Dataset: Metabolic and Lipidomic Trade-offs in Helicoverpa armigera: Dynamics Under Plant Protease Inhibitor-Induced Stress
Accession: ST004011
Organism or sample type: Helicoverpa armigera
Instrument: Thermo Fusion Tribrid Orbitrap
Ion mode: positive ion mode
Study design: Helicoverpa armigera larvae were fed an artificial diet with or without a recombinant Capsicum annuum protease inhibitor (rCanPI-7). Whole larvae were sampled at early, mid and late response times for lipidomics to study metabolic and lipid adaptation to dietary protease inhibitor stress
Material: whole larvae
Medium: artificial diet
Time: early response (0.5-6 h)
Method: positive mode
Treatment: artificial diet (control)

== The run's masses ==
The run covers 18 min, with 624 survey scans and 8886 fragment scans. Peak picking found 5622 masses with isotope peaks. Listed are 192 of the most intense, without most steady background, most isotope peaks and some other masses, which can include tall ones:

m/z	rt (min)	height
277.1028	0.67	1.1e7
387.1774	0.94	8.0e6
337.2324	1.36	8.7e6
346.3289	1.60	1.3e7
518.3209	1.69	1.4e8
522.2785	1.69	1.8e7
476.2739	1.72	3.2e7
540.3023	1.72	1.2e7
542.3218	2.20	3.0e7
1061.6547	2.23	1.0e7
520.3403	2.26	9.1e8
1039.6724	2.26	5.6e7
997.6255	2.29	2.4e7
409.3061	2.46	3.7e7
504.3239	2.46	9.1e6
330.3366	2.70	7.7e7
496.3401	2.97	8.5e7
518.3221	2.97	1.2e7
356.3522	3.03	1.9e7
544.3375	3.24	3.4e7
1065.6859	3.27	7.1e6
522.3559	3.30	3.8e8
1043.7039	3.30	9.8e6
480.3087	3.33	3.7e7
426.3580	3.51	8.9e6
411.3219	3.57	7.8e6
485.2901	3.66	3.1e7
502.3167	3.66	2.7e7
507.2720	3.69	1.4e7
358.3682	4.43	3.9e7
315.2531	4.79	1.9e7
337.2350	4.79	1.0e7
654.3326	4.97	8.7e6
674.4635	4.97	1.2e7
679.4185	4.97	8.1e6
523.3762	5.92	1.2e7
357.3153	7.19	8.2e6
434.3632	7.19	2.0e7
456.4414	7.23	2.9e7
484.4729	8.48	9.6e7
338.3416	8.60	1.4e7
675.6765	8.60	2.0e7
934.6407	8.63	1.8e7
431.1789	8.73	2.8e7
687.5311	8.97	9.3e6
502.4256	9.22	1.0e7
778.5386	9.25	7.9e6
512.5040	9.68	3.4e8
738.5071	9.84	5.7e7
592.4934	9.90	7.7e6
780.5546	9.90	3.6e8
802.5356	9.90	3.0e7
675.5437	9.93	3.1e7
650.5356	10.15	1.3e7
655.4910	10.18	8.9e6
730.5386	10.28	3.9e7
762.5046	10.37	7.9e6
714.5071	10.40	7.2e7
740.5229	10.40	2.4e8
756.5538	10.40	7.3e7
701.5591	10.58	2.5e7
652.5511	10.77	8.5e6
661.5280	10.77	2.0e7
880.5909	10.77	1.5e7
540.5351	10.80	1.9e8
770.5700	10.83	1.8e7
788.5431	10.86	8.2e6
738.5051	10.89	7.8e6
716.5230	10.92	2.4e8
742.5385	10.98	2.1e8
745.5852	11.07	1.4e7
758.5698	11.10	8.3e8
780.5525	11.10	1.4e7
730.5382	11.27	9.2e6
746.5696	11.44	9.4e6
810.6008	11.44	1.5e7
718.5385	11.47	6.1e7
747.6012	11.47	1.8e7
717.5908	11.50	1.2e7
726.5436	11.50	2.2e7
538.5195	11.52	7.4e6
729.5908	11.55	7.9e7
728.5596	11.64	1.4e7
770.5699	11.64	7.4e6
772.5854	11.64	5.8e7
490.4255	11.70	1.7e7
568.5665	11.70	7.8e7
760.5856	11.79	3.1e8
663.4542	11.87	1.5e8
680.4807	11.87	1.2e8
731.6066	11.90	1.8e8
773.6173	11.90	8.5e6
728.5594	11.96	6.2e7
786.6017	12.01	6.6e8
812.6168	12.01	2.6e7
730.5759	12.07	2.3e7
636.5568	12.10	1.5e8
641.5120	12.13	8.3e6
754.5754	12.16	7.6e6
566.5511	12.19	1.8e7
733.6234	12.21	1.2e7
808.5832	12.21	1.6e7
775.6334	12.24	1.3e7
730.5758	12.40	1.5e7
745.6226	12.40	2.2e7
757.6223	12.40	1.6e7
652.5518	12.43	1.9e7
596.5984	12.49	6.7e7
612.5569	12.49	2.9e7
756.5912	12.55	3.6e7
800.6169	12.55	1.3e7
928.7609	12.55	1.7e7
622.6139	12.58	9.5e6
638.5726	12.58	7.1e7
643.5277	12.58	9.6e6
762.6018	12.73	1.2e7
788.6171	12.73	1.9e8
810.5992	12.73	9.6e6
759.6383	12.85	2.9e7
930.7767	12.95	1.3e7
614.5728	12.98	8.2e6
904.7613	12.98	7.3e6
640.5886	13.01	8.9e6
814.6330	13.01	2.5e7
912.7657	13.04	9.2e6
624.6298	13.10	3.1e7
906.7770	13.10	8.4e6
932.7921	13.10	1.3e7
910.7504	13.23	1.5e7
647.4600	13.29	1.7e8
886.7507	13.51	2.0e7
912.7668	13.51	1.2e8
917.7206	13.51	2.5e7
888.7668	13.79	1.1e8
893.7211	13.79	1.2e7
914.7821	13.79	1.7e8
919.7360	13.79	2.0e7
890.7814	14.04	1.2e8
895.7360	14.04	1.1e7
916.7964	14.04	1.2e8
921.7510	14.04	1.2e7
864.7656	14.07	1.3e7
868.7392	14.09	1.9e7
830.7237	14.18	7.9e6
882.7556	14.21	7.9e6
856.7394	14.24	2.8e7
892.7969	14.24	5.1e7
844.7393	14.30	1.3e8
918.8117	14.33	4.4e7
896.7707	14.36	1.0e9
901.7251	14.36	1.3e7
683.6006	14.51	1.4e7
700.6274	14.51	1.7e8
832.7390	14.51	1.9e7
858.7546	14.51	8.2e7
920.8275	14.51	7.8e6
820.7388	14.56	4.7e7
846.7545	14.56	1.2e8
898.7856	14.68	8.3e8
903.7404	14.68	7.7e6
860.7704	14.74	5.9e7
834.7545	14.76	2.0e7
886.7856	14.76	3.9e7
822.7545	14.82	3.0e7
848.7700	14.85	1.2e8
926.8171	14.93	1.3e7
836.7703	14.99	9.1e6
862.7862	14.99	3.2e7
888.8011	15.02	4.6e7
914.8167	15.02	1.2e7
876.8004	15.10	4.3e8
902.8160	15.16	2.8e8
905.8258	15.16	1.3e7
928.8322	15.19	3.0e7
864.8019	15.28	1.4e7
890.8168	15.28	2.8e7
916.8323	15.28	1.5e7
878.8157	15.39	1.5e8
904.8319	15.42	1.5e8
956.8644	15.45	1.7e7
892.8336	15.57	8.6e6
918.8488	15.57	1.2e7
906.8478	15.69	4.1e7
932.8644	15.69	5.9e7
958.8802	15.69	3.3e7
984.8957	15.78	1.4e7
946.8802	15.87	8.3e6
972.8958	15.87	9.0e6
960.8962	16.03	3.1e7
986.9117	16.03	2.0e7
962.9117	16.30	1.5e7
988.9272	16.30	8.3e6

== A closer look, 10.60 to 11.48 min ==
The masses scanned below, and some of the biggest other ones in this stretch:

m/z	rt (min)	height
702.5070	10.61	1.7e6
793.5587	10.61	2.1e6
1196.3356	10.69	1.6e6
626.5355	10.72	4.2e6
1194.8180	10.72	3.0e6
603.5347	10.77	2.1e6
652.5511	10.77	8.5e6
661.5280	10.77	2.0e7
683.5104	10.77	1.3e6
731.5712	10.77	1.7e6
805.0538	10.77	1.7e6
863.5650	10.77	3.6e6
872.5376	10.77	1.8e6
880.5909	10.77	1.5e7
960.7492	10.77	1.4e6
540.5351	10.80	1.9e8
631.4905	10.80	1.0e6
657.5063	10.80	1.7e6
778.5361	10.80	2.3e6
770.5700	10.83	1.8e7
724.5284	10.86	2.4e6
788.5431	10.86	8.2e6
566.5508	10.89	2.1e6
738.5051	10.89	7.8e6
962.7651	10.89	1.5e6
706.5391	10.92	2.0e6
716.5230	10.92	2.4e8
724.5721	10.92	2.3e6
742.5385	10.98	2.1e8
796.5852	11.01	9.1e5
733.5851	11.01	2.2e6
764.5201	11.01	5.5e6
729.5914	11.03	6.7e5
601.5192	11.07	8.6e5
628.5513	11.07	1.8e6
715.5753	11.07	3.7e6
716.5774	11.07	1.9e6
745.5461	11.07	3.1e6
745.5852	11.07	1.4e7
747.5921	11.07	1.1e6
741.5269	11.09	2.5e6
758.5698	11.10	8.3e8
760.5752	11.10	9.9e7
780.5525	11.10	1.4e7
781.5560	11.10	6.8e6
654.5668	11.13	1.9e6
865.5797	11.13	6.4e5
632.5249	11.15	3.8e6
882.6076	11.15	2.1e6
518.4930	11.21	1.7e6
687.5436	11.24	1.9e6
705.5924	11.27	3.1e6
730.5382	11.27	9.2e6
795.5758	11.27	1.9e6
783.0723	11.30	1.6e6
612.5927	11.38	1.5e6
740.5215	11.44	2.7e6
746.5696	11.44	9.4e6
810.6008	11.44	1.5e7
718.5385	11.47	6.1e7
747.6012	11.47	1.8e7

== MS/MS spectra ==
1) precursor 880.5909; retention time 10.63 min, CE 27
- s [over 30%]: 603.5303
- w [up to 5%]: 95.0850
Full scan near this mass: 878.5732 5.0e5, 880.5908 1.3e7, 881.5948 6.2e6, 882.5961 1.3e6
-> phosphatidylinositol; PI 36:2; C45H83O13P; [M+NH4]+.
Fragment ions:
- 603.5303 C39H71O4+

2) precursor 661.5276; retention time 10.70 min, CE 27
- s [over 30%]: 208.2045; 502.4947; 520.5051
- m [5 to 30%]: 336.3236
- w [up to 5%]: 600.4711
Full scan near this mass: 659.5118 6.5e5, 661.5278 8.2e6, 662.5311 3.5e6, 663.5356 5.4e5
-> [M+H]+ of C36H73N2O6P. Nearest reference: PE-Cer 14:1;O2/20:0; the fit is partial. (ceramide phosphoethanolamine).
Fragment ions:
- 600.4711 C34H67NO5P+
- 520.5051 C34H66NO2+
- 502.4947 C34H64NO+

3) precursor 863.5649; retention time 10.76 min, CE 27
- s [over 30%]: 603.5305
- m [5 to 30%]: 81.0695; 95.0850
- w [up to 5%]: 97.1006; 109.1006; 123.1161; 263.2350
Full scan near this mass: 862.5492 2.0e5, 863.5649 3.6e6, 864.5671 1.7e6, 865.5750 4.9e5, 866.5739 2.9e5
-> Appears at about the same time as scan 1, and the two masses fit one molecule, C45H83O13P, as [M+NH4]+ there and [M+H]+ here. So this ion is probably C45H84O13P+.
Fragment ions:
- 603.5305 C39H71O4+
- 109.1006 C8H13+
- 95.0850 C7H11+
- 81.0695 C6H9+

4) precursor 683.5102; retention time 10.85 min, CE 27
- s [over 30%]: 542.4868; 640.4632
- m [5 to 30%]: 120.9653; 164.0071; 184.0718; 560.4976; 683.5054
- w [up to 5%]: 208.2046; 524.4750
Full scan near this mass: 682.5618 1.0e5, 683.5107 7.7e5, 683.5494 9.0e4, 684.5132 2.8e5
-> Comes out with scan 2, and the two masses fit one molecule, C36H73N2O6P, as [M+H]+ there and [M+Na]+ here. The ion is then C36H73N2NaO6P+.
Fragment ions:
- 683.5054 C36H73N2NaO6P+ precursor
- 640.4632 C34H68NNaO6P+
- 560.4976 C34H67NNaO3+
- 542.4868 C34H65NNaO2+
- 164.0071 C2H8NNaO4P+

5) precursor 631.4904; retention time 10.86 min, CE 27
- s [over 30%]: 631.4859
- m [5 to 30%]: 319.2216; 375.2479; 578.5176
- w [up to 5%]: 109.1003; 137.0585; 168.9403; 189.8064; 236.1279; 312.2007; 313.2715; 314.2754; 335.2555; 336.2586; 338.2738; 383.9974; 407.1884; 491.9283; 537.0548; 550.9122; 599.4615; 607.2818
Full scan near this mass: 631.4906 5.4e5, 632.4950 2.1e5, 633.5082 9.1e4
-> Best ion formula, uncertain: C37H68NaO6+.
Fragment ions:
- 631.4859 C37H68NaO6+ precursor
- 599.4615 C36H64NaO5+
- 375.2479 C21H36NaO4+
- 335.2555 C21H35O3+
- 319.2216 C18H32NaO3+
- 313.2715 C19H37O3+
- 137.0585 C8H9O2+
- 109.1003 C8H13+

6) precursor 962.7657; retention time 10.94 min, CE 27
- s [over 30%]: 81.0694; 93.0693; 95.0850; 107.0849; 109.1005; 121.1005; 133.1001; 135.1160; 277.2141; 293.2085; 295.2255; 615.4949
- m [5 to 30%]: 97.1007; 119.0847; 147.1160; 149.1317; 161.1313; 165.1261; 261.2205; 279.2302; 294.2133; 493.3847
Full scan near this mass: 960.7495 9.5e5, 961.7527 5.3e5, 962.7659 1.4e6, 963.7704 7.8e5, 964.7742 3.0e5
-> Low-mass fragments fit 161.1313 C12H17+, 149.1317 C11H17+, 147.1160 C11H15+, 135.1160 C10H15+, 133.1001 C10H13+, 121.1005 C9H13+, 119.0847 C9H11+, 109.1005 C8H13+, 107.0849 C8H11+, 97.1007 C7H13+, 95.0850 C7H11+, 93.0693 C7H9+, 81.0694 C6H9+.

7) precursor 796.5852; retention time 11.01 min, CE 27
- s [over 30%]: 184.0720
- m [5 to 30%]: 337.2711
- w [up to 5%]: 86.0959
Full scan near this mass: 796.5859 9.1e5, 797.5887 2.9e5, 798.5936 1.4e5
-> Ion formula C45H83NO8P+; adduct and structure open. (p = 1.00). Likely class: Glycerophospholipids.
Fragment ions:
- 337.2711 C21H37O3+
- 184.0720 C5H15NO4P+

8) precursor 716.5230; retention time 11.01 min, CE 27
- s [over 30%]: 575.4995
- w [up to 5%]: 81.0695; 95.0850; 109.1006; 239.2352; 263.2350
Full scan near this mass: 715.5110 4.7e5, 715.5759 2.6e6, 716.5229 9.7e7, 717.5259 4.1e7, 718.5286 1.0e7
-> Lipid: PE 34:2 (C39H74NO8P, [M+H]+). Only the total of carbons and double bonds is known.
Fragment ions:
- 575.4995 C37H67O4+
- 95.0850 C7H11+

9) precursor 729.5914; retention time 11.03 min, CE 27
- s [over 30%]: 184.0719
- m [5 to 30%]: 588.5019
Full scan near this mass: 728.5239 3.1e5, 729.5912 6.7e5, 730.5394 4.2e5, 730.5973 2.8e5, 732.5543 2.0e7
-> [M+H]+ of SM 36:2;O2, C41H81N2O6P. (p = 0.98).
Fragment ions:
- 184.0719 C5H15NO4P+

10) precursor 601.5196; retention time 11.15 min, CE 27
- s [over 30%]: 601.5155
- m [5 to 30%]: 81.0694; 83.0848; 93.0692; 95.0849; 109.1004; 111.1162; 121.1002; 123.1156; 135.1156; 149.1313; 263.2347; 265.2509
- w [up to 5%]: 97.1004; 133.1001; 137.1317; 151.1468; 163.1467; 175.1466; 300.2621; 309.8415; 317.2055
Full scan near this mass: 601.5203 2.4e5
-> Ion formula C39H69O4+; adduct and structure open. (p = 1.00). Likely class: Glycerolipids.
Fragment ions:
- 601.5155 C39H69O4+ precursor
- 265.2509 C18H33O+
- 263.2347 C18H31O+
- 175.1466 C13H19+
- 163.1467 C12H19+
- 151.1468 C11H19+
- 149.1313 C11H17+
- 137.1317 C10H17+
- 135.1156 C10H15+
- 133.1001 C10H13+
- 123.1156 C9H15+
- 121.1002 C9H13+
- 111.1162 C8H15+
- 109.1004 C8H13+
- 97.1004 C7H13+
- 95.0849 C7H11+
- 93.0692 C7H9+
- 83.0848 C6H11+
- 81.0694 C6H9+

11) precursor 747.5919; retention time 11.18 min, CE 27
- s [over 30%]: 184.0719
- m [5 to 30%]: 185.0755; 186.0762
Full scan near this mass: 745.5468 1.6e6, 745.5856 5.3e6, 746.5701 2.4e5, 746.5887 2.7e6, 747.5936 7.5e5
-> Probably SM 36:2;O3, C41H81N2O7P, as [M+H]+. The selected precursor is its M+2 isotope peak. (p = 0.74)

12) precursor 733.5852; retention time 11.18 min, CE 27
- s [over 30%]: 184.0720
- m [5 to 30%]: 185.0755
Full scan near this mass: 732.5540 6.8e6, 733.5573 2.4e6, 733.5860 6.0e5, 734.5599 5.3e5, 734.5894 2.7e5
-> A weak lead: SM 35:1;O3, C40H81N2O7P, [M+H]+. (p = 0.70) The spectrum may be mixed.
Fragment ions:
- 184.0720 C5H15NO4P+

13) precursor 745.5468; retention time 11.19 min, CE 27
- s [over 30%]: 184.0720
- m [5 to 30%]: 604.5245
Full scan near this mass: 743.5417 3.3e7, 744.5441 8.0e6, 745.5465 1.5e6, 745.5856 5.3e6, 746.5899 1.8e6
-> Candidate ion formulas, none certain: C40H78N2O8P+ 0.22. The spectrum may be mixed.

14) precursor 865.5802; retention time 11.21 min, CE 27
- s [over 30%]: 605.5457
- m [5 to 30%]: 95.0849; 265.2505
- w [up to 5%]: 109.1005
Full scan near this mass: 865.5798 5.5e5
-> [M+H]+ of PI 36:1, C45H85O13P. (p = 0.95).
Fragment ions:
- 605.5457 C39H73O4+
- 265.2505 C18H33O+
- 109.1005 C8H13+
- 95.0849 C7H11+

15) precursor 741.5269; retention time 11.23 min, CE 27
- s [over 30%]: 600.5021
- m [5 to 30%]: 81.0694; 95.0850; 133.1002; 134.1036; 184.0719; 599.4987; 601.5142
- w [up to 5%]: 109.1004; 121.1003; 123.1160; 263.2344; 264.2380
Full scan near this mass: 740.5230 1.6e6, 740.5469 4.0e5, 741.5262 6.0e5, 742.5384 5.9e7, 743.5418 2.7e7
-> Ion formula C41H75NO8P+; adduct and structure open. The selected precursor is its M+1 isotope peak.

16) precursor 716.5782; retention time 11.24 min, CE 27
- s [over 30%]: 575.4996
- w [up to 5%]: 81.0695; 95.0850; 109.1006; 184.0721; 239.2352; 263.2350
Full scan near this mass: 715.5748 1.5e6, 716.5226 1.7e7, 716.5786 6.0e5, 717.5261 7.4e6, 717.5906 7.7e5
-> Ion formula C40H80N2O6P+; adduct and structure open. The selected precursor is its M+1 isotope peak. The spectrum may be mixed.

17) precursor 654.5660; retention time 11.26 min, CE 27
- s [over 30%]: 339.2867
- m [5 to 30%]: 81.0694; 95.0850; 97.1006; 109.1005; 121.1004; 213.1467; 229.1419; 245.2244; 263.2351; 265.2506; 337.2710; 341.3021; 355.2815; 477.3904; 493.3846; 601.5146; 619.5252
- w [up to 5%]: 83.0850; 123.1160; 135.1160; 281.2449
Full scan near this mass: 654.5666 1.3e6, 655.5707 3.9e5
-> Best ion formula, uncertain: C39H76NO6+.
Fragment ions:
- 619.5252 C39H71O5+
- 601.5146 C39H69O4+
- 355.2815 C21H39O4+
- 341.3021 C21H41O3+
- 339.2867 C21H39O3+
- 337.2710 C21H37O3+
- 281.2449 C18H33O2+
- 265.2506 C18H33O+
- 263.2351 C18H31O+
- 245.2244 C18H29+
- 229.1419 C12H21O4+
- 213.1467 C12H21O3+
- 135.1160 C10H15+
- 123.1160 C9H15+
- 121.1004 C9H13+
- 109.1005 C8H13+
- 97.1006 C7H13+
- 95.0850 C7H11+
- 83.0850 C6H11+
- 81.0694 C6H9+

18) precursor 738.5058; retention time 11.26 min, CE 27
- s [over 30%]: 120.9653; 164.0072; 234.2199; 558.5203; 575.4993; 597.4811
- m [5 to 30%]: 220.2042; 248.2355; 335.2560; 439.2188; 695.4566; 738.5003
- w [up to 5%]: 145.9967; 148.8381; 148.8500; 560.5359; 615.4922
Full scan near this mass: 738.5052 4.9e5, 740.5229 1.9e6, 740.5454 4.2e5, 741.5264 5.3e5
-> This mass peaks at the same time as that of scan 8, and together they fit one molecule, C39H74NO8P, as [M+H]+ there and [M+Na]+ here. That would make the ion C39H74NNaO8P+.
Fragment ions:
- 738.5003 C39H74NNaO8P+ precursor
- 695.4566 C37H69NaO8P+
- 615.4922 C37H68NaO5+
- 597.4811 C37H66NaO4+
- 439.2188 C21H37NaO6P+
- 335.2560 C21H35O3+
- 248.2355 C17H30N+
- 234.2199 C16H28N+
- 220.2042 C15H26N+
- 164.0072 C2H8NNaO4P+

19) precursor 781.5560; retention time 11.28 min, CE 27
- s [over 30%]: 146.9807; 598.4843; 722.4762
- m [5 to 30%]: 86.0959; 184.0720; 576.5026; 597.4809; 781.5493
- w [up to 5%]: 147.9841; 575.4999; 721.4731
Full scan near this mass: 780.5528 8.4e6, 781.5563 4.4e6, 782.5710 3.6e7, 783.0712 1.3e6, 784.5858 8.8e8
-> [M+Na]+ of PC 34:2, C42H80NO8P. The selected precursor is its M+1 isotope peak. (p = 0.92)

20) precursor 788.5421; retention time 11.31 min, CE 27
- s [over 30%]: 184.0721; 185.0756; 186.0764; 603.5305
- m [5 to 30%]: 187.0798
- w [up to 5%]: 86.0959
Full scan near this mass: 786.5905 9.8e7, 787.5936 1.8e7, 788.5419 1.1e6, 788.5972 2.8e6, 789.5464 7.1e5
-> Probably PS 36:2, C42H78NO10P, as [M+H]+. (p = 0.90) The spectrum may be mixed.
Fragment ions:
- 603.5305 C39H71O4+
- 184.0721 C5H15NO4P+
- 86.0959 C5H12N+

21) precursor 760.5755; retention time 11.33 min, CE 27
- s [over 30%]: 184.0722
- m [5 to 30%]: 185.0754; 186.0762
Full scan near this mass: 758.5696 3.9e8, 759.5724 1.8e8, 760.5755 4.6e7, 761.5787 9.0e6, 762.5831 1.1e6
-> [M+H]+ of PC 34:2, C42H80NO8P. The selected precursor is its M+2 isotope peak. (p = 0.92)

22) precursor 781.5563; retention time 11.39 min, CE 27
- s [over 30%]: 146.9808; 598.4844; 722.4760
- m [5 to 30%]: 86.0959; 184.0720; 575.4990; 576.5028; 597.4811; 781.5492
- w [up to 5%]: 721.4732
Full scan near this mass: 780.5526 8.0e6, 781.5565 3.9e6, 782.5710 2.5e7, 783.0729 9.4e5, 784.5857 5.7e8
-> [M+Na]+ of PC 34:2, C42H80NO8P. The selected precursor is its M+1 isotope peak. (p = 0.91)

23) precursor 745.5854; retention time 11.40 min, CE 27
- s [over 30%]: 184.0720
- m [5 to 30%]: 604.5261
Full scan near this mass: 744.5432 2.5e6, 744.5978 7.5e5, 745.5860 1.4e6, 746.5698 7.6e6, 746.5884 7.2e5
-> Likely formula C41H81N2O7P ([M+H]+, ion C41H82N2O7P+). (p = 0.79).
Fragment ions:
- 604.5261 C38H70NO4+
- 184.0720 C5H15NO4P+

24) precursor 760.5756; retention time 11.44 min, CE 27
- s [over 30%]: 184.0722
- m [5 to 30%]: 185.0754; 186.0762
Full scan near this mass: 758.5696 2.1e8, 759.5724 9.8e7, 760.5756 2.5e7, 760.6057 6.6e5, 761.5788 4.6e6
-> [M+H]+ of PC 34:2, C42H80NO8P. The selected precursor is its M+2 isotope peak. (p = 0.92)

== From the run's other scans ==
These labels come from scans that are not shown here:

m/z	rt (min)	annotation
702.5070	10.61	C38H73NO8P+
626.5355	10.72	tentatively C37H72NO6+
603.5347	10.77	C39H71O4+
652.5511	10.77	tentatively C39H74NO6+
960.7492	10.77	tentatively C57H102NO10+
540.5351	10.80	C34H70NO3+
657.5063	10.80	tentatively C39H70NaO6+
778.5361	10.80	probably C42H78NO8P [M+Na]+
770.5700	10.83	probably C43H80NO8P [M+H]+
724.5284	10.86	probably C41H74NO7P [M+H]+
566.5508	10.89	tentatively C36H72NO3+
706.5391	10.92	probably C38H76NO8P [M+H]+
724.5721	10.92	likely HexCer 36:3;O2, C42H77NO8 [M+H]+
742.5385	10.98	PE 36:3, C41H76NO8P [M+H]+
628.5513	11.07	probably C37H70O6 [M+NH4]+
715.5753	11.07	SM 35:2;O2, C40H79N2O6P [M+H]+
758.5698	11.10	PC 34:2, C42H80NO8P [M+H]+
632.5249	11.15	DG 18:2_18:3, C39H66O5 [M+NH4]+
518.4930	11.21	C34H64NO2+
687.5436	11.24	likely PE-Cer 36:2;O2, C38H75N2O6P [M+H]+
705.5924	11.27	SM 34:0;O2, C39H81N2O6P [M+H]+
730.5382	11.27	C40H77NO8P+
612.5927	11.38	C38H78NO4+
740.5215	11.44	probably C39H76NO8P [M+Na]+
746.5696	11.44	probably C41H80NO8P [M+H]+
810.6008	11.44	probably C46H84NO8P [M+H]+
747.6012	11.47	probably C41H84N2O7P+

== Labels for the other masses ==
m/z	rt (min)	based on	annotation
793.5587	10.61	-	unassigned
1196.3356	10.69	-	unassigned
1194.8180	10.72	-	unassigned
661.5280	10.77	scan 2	tentatively PE-Cer 14:1;O2/20:0 or an isomer, C36H73N2O6P [M+H]+
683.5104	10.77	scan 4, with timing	probably [M+Na]+ of the molecule that gives 661.5280 (tentatively PE-Cer 14:1;O2/20:0 or an isomer)
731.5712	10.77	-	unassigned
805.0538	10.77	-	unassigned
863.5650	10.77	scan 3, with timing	probably [M+H]+ of the molecule that gives 880.5909 (PI 36:2)
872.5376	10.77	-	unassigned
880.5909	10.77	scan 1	PI 36:2, C45H83O13P [M+NH4]+
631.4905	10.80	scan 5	tentatively C37H68NaO6+
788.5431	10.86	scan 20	likely PS 36:2, C42H78NO10P [M+H]+ (the spectrum may be mixed)
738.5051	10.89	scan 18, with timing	probably [M+Na]+ of the molecule that gives 716.5230 (PE 34:2)
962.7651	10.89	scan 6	unassigned
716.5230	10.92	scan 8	PE 34:2, C39H74NO8P [M+H]+
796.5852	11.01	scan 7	C45H83NO8P+
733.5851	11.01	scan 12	tentatively SM 35:1;O3, C40H81N2O7P [M+H]+ (the spectrum may be mixed)
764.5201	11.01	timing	probably [M+Na]+ of the molecule that gives 742.5385 (PE 36:3)
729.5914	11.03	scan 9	SM 36:2;O2, C41H81N2O6P [M+H]+
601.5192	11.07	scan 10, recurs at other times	C39H69O4+ (perhaps background, or a peak's tail)
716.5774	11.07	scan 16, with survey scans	probably an isotope peak of 715.5753
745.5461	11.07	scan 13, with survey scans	probably an isotope peak of 742.5385
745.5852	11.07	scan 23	probably C41H81N2O7P [M+H]+
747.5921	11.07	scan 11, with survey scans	probably an isotope peak of 745.5852
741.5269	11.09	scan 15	perhaps an isotope peak of C41H75NO8P+
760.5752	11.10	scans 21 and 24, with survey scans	probably an isotope peak of 758.5698
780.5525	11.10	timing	probably [M+Na]+ of the molecule that gives 758.5698 (PC 34:2)
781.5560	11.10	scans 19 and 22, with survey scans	probably an isotope peak of 780.5525
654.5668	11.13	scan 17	tentatively C39H76NO6+
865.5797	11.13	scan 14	PI 36:1, C45H85O13P [M+H]+
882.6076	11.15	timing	probably [M+NH4]+ of the molecule that gives 865.5797 (PI 36:1)
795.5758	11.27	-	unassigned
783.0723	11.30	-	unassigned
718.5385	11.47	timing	probably [M+H]+ of the molecule that gives 740.5215 (C39H76NO8P)

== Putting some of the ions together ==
- At 10.77 min, 2 masses probably come from one molecule, PI 36:2 (C45H83O13P): 880.5909 [M+NH4]+ and 863.5650 [M+H]+.
- At 10.77 min, 2 masses probably come from one molecule, tentatively PE-Cer 14:1;O2/20:0 or an isomer (C36H73N2O6P): 661.5280 [M+H]+ and 683.5104 [M+Na]+.
- At 10.92 min, 2 masses probably come from one molecule, PE 34:2 (C39H74NO8P): 716.5230 [M+H]+ and 738.5051 [M+Na]+.
- At 10.98 min, 2 masses probably come from one molecule, PE 36:3 (C41H76NO8P): 742.5385 [M+H]+ and 764.5201 [M+Na]+.
- At 11.10 min, 2 masses probably come from one molecule, PC 34:2 (C42H80NO8P): 758.5698 [M+H]+ and 780.5525 [M+Na]+.
- At 11.13 min, 2 masses probably come from one molecule, PI 36:1 (C45H85O13P): 865.5797 [M+H]+ and 882.6076 [M+NH4]+.
- At 11.44 min, 2 masses probably come from one molecule, C39H76NO8P: 740.5215 [M+Na]+ and 718.5385 [M+H]+.